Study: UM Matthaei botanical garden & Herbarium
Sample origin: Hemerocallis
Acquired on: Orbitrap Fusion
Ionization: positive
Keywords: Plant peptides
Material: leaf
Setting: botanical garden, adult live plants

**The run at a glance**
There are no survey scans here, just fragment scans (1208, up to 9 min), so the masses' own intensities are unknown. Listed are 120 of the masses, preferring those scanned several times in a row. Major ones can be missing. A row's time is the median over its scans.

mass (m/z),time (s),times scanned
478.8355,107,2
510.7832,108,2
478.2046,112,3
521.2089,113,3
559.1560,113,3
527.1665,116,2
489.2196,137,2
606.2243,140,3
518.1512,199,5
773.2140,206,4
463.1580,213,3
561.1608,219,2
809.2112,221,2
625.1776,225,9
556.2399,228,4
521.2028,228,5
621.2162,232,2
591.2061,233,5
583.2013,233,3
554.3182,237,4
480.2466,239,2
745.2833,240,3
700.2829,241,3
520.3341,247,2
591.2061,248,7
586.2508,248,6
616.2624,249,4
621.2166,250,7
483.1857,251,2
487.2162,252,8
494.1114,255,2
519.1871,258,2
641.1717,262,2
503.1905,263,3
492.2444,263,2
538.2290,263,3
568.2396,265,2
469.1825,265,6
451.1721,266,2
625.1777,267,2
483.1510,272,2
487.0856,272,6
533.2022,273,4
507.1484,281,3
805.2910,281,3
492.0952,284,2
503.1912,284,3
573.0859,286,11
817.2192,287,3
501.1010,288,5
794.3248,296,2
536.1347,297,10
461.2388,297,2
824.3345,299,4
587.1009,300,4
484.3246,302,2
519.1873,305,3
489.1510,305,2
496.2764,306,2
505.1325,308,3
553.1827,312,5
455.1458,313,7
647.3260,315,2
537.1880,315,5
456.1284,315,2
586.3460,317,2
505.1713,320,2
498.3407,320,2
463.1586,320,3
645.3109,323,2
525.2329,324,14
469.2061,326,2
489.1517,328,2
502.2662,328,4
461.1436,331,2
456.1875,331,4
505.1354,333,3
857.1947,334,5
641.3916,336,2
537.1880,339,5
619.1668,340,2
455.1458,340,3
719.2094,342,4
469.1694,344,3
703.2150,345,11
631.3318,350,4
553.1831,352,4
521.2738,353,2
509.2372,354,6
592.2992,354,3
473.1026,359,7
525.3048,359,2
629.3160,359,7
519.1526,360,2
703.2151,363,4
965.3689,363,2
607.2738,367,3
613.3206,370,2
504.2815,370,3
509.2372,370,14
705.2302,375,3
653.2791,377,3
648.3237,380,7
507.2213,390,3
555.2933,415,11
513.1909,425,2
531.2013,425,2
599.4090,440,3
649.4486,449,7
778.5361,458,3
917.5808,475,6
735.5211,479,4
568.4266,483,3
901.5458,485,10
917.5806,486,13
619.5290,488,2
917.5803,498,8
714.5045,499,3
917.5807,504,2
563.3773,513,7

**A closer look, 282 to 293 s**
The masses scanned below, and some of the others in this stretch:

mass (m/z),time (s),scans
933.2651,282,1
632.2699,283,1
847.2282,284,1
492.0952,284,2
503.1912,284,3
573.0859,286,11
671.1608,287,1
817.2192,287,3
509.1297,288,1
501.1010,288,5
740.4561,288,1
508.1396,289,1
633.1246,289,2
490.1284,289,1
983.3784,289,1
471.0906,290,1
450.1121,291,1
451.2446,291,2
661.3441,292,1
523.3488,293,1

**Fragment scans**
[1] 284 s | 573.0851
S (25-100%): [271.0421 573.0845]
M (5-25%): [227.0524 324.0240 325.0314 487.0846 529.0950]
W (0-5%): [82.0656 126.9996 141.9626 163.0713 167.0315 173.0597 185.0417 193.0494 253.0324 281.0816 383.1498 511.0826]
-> [M+Na]+ of C24H22O15; a weak lead is Quercetin 3-O-malonylglucoside, O=C(O)CC(=O)OCC1OC(Oc2c(-c3ccc(O)c(O)c3)oc3cc(O)cc(O)c3c2=O)C(O)C(O)C1O or something close to it.
Fragment ions: 573.0845 = precursor; 529.0950 = C23H22NaO13+ (loss of CO2); 511.0826 = C23H20NaO12+ (loss of CH2O3); 487.0846 = C21H20NaO12+ (loss of C3H2O3); 325.0314 = C15H10NaO7+; 324.0240 = C15H9NaO7+•; 271.0421 = C9H12NaO8+; 227.0524 = C8H12NaO6+; 185.0417 = C6H10NaO5+

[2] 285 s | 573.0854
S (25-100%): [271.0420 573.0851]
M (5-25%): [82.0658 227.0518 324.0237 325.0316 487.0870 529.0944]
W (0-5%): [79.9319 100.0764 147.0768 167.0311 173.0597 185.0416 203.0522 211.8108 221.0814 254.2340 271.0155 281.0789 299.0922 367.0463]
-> [M+Na]+ of C24H22O15; a weak lead is Quercetin 3-O-malonylglucoside, O=C(O)CC(=O)OCC1OC(Oc2c(-c3ccc(O)c(O)c3)oc3cc(O)cc(O)c3c2=O)C(O)C(O)C1O or something close to it.
Fragment ions: 573.0851 = precursor; 529.0944 = C23H22NaO13+ (loss of CO2); 367.0463 = C19H11O8+; 325.0316 = C15H10NaO7+; 324.0237 = C15H9NaO7+•; 299.0922 = C17H15O5+; 281.0789 = C15H14NaO4+; 271.0420 = C9H12NaO8+; 227.0518 = C8H12NaO6+; 221.0814 = C12H13O4+; 203.0522 = C6H12NaO6+; 185.0416 = C6H10NaO5+; 173.0597 = C11H9O2+

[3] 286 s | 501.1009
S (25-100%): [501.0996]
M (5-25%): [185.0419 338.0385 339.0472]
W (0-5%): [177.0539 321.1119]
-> [M+Na]+ of C22H22O12; a weak lead is Isorhamnetin-3-O-glucoside, COc1cc(-c2oc3cc(O)cc(O)c3c(=O)c2OC2OC(CO)C(O)C(O)C2O)ccc1O or something close to it. Likely class: Flavonoids.
Fragment ions: 501.0996 = precursor; 339.0472 = C16H12NaO7+ (loss of C6H10O5); 338.0385 = C16H11NaO7+•; 185.0419 = C6H10NaO5+

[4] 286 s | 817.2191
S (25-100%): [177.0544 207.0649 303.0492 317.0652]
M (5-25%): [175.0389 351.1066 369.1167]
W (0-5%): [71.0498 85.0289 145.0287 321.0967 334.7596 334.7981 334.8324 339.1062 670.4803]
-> [M+H]+ of C38H40O20; a weak lead is COc1cc(C=CC(=O)OCC2OC(OC3C(Oc4c(-c5ccc(O)c(OC)c5)oc5cc(O)cc(O)c5c4=O)OC(CO)C(O)C3O)C(O)C(O)C2O)ccc1O or something close to it.
Possible structures for C38H40O20 [M+H]+ (probability): COc1cc(C=CC(=O)OCC2OC(OC3C(Oc4c(-c5ccc(O)c(OC)c5)oc5cc(O)cc(O)c5c4=O)OC(CO)C(O)C3O)C(O)C(O)C2O)ccc1O: 15%; COc1cc(C=CC(=O)OCC2OC(Oc3c(-c4ccc(O)c(OC)c4)oc4cc(O)cc(O)c4c3=O)C(OC3OC(CO)C(O)C(O)C3O)C(O)C2O)ccc1O (in silico): 3%; COc1cc(C=CC(=O)OCC2OC(Oc3c(-c4ccc(O)c(OC)c4)oc4cc(OC5OC(CO)C(O)C(O)C5O)cc(O)c4c3=O)C(O)C(O)C2O)ccc1O (in silico): 3%; not listed: 79%
Fragment ions: 369.1167 = C17H21O9+; 351.1066 = C17H19O8+; 321.0967 = C16H17O7+; 317.0652 = C16H13O7+; 303.0492 = C15H11O7+; 207.0649 = C11H11O4+; 177.0544 = C10H9O3+; 175.0389 = C10H7O3+

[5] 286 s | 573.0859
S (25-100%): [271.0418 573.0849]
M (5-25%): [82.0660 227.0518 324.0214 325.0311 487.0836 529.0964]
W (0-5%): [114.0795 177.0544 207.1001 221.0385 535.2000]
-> [M+Na]+ of C24H22O15; a weak lead is Quercetin 3-O-malonylglucoside, O=C(O)CC(=O)OCC1OC(Oc2c(-c3ccc(O)c(O)c3)oc3cc(O)cc(O)c3c2=O)C(O)C(O)C1O or something close to it. Likely class: Flavonoids.
Fragment ions: 573.0849 = precursor; 529.0964 = C23H22NaO13+ (loss of CO2); 487.0836 = C21H20NaO12+ (loss of C3H2O3); 325.0311 = C15H10NaO7+; 271.0418 = C9H12NaO8+; 227.0518 = C8H12NaO6+; 177.0544 = C10H9O3+

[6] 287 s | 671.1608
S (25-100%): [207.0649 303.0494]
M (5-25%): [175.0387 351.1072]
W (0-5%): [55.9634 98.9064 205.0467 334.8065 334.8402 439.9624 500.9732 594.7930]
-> [M+H]+ of C32H30O16; a weak lead is COc1cc(C=CC(=O)OCC2OC(Oc3c(-c4ccc(O)c(O)c4)oc4cc(O)cc(O)c4c3=O)C(O)C(O)C2O)cc(OC)c1O or something close to it.
Possible structures for C32H30O16 [M+H]+ (probability): COc1cc(C=CC(=O)OCC2OC(Oc3c(-c4ccc(O)c(O)c4)oc4cc(O)cc(O)c4c3=O)C(O)C(O)C2O)cc(OC)c1O: 28%; COc1cc(C=CC(=O)OCC2OC(Oc3cc(O)c4c(=O)c(O)c(-c5ccc(O)c(O)c5)oc4c3)C(O)C(O)C2O)cc(OC)c1O (in silico): 7%; COc1cc(C=CC(=O)OCC2OC(Oc3cc4oc(-c5ccc(O)c(O)c5)cc(=O)c4c(O)c3O)C(O)C(O)C2O)cc(OC)c1O (in silico): 4%; not listed: 61%
Fragment ions: 351.1072 = C17H19O8+; 303.0494 = C15H11O7+; 207.0649 = C11H11O4+; 175.0387 = C10H7O3+

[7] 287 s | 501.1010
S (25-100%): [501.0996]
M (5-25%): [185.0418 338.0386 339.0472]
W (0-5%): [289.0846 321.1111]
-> [M+Na]+ of C22H22O12; a weak lead is Isorhamnetin-3-O-glucoside, COc1cc(-c2oc3cc(O)cc(O)c3c(=O)c2OC2OC(CO)C(O)C(O)C2O)ccc1O or something close to it.
Fragment ions: 501.0996 = precursor; 339.0472 = C16H12NaO7+ (loss of C6H10O5); 338.0386 = C16H11NaO7+•; 185.0418 = C6H10NaO5+

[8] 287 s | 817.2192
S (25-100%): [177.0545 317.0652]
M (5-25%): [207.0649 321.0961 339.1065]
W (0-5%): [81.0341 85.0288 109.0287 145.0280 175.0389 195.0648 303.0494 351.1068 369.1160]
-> [M+H]+ of C38H40O20; a weak lead is COc1cc(C=CC(=O)OCC2OC(OC3C(Oc4c(-c5ccc(O)c(OC)c5)oc5cc(O)cc(O)c5c4=O)OC(CO)C(O)C3O)C(O)C(O)C2O)ccc1O or something close to it.
Possible structures for C38H40O20 [M+H]+ (probability): COc1cc(C=CC(=O)OCC2OC(OC3C(Oc4c(-c5ccc(O)c(OC)c5)oc5cc(O)cc(O)c5c4=O)OC(CO)C(O)C3O)C(O)C(O)C2O)ccc1O: 17%; COc1cc(C=CC(=O)OCC2OC(Oc3c(-c4ccc(O)c(OC)c4)oc4cc(O)cc(O)c4c3=O)C(OC3OC(CO)C(O)C(O)C3O)C(O)C2O)ccc1O (in silico): 3%; COc1cc(C=CC(=O)OCC2OC(Oc3c(-c4ccc(O)c(OC)c4)oc4cc(OC5OC(CO)C(O)C(O)C5O)cc(O)c4c3=O)C(O)C(O)C2O)ccc1O (in silico): 3%; not listed: 77%
Fragment ions: 339.1065 = C16H19O8+; 321.0961 = C16H17O7+; 317.0652 = C16H13O7+; 303.0494 = C15H11O7+; 207.0649 = C11H11O4+; 177.0545 = C10H9O3+; 145.0280 = C9H5O2+

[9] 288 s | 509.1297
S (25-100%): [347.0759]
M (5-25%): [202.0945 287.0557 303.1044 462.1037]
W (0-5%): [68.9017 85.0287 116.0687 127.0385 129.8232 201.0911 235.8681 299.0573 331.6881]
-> [M+H]+ of C23H24O13; a weak lead is Syringetin-3-O-glucoside, COc1cc(-c2oc3cc(O)cc(O)c3c(=O)c2OC2OC(CO)C(O)C(O)C2O)cc(OC)c1O or something close to it.
Possible structures for C23H24O13 [M+H]+ (probability): Syringetin-3-O-glucoside, COc1cc(-c2oc3cc(O)cc(O)c3c(=O)c2OC2OC(CO)C(O)C(O)C2O)cc(OC)c1O: 36%; eupatolitin 3-glucoside, COc1cc2oc(-c3ccc(O)c(O)c3)c(OC3OC(CO)C(O)C(O)C3O)c(=O)c2c(O)c1OC: 4%; Spinacetin 3-glucoside, COc1cc(-c2oc3cc(O)c(OC)c(O)c3c(=O)c2OC2OC(CO)C(O)C(O)C2O)ccc1O: 4%; not listed: 56%
Fragment ions: 347.0759 = C17H15O8+ (loss of C6H10O5); 287.0557 = C15H11O6+; 85.0287 = C4H5O2+

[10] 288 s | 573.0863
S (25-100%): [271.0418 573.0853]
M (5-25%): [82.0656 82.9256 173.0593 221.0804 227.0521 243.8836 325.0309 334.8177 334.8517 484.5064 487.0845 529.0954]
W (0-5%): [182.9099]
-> [M+Na]+ of C24H22O15; a weak lead is Quercetin 3-O-malonylglucoside, O=C(O)CC(=O)OCC1OC(Oc2c(-c3ccc(O)c(O)c3)oc3cc(O)cc(O)c3c2=O)C(O)C(O)C1O or something close to it.
Fragment ions: 573.0853 = precursor; 529.0954 = C23H22NaO13+ (loss of CO2); 487.0845 = C21H20NaO12+ (loss of C3H2O3); 325.0309 = C15H10NaO7+; 271.0418 = C9H12NaO8+; 227.0521 = C8H12NaO6+; 221.0804 = C12H13O4+; 173.0593 = C11H9O2+

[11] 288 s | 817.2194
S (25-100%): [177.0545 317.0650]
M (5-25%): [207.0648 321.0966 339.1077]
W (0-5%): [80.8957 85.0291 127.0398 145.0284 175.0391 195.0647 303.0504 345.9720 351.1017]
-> [M+H]+ of C38H40O20; a weak lead is COc1cc(C=CC(=O)OCC2OC(OC3C(Oc4c(-c5ccc(O)c(OC)c5)oc5cc(O)cc(O)c5c4=O)OC(CO)C(O)C3O)C(O)C(O)C2O)ccc1O or something close to it.
Possible structures for C38H40O20 [M+H]+ (probability): COc1cc(C=CC(=O)OCC2OC(OC3C(Oc4c(-c5ccc(O)c(OC)c5)oc5cc(O)cc(O)c5c4=O)OC(CO)C(O)C3O)C(O)C(O)C2O)ccc1O: 17%; COc1cc(C=CC(=O)OCC2OC(Oc3c(-c4ccc(O)c(OC)c4)oc4cc(O)cc(O)c4c3=O)C(OC3OC(CO)C(O)C(O)C3O)C(O)C2O)ccc1O (in silico): 3%; COc1cc(C=CC(=O)OCC2OC(Oc3c(-c4ccc(O)c(OC)c4)oc4cc(OC5OC(CO)C(O)C(O)C5O)cc(O)c4c3=O)C(O)C(O)C2O)ccc1O (in silico): 3%; not listed: 77%
Fragment ions: 339.1077 = C16H19O8+; 321.0966 = C16H17O7+; 317.0650 = C16H13O7+; 207.0648 = C11H11O4+; 177.0545 = C10H9O3+; 145.0284 = C9H5O2+

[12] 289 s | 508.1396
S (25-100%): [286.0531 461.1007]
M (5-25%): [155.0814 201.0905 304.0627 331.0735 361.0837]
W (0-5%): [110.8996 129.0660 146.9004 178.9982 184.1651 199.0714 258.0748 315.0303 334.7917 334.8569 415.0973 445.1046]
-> Formula candidates: C22H26N3O9S+, score 0.11.

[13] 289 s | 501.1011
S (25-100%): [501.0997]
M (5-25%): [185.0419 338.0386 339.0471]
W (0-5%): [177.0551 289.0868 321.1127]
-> [M+Na]+ of C22H22O12; a weak lead is Isorhamnetin-3-O-glucoside, COc1cc(-c2oc3cc(O)cc(O)c3c(=O)c2OC2OC(CO)C(O)C(O)C2O)ccc1O or something close to it. Likely class: Flavonoids.
Fragment ions: 501.0997 = precursor; 339.0471 = C16H12NaO7+ (loss of C6H10O5); 338.0386 = C16H11NaO7+•; 185.0419 = C6H10NaO5+

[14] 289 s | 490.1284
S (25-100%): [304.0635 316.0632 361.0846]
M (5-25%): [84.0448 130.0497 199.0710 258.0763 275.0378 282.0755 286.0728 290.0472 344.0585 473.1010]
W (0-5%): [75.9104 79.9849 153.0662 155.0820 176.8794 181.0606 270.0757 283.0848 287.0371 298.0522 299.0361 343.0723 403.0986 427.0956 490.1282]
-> Neutral losses: NH3 to 473.1010, C5H7NO3 to 361.0846. Formula candidates: C22H24N3O8S+, score 0.55. Assuming C22H24N3O8S+: fragment formulas: 473.1010 C22H21N2O8S+, 427.0956 C21H19N2O6S+, 361.0846 C17H17N2O5S+, 344.0585 C17H14NO5S+, 316.0632 C16H14NO4S+, 304.0635 C15H14NO4S+, 290.0472 C14H12NO4S+, 286.0728 C15H12NO5+, 275.0378 C14H11O4S+, 199.0710 C8H11N2O4+, 181.0606 C8H9N2O3+, 130.0497 C5H8NO3+, 84.0448 C4H6NO+.

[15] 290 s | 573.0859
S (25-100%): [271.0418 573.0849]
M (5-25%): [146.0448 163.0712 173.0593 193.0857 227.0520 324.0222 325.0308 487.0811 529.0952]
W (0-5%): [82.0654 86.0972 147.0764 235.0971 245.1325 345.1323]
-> Neutral losses: CO2 to 529.0952. Fragments with one fitting formula: 147.0764 C5H11N2O3+, 86.0972 C5H12N+, 82.0654 C5H8N+. Formula candidates: C16H28N2NaO15P2+, score 0.11; C22H25N2O12S2+, score 0.08.

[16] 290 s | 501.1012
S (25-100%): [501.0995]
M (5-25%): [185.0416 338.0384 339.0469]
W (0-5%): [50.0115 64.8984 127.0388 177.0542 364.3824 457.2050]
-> [M+Na]+ of C22H22O12; a weak lead is Isorhamnetin-3-O-glucoside, COc1cc(-c2oc3cc(O)cc(O)c3c(=O)c2OC2OC(CO)C(O)C(O)C2O)ccc1O or something close to it. Likely class: Flavonoids.
Fragment ions: 501.0995 = precursor; 339.0469 = C16H12NaO7+ (loss of C6H10O5); 338.0384 = C16H11NaO7+•; 185.0416 = C6H10NaO5+; 177.0542 = C10H9O3+; 127.0388 = C6H7O3+

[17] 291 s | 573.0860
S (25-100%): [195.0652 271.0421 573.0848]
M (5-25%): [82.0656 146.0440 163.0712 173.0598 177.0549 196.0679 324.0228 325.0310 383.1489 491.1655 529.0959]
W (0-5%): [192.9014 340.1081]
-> C24H22NaO15+; most likely C24H22O15 as [M+Na]+. No structure assigned.
Fragment ions: 573.0848 = precursor; 529.0959 = C23H22NaO13+ (loss of CO2); 325.0310 = C15H10NaO7+; 324.0228 = C15H9NaO7+•; 271.0421 = C9H12NaO8+; 195.0652 = C10H11O4+; 177.0549 = C10H9O3+; 173.0598 = C11H9O2+

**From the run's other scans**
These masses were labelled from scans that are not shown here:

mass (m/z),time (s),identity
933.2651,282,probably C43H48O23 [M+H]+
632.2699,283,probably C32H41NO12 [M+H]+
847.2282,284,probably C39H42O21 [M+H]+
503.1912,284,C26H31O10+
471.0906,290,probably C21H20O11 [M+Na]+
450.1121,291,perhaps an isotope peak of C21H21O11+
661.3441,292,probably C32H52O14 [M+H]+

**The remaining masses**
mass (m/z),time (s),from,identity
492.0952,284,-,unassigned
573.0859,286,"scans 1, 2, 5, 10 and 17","tentatively Quercetin 3-O-malonylglucoside or an isomer, C24H22O15 [M+Na]+"
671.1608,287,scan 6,"tentatively COc1cc(C=CC(=O)OCC2OC(Oc3c(-c4ccc(O)c(O)c4)oc4cc(O)cc(O)c4c3=O)C(O)C(O)C2O)cc(OC)c1O or an isomer, C32H30O16 [M+H]+"
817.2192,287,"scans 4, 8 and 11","tentatively COc1cc(C=CC(=O)OCC2OC(OC3C(Oc4c(-c5ccc(O)c(OC)c5)oc5cc(O)cc(O)c5c4=O)OC(CO)C(O)C3O)C(O)C(O)C2O)ccc1O or an isomer, C38H40O20 [M+H]+"
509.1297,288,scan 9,"tentatively Syringetin-3-O-glucoside or an isomer, C23H24O13 [M+H]+"
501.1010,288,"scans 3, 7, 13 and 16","tentatively Isorhamnetin-3-O-glucoside or an isomer, C22H22O12 [M+Na]+"
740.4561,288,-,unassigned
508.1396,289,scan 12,unassigned
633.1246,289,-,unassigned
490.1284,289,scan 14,unassigned
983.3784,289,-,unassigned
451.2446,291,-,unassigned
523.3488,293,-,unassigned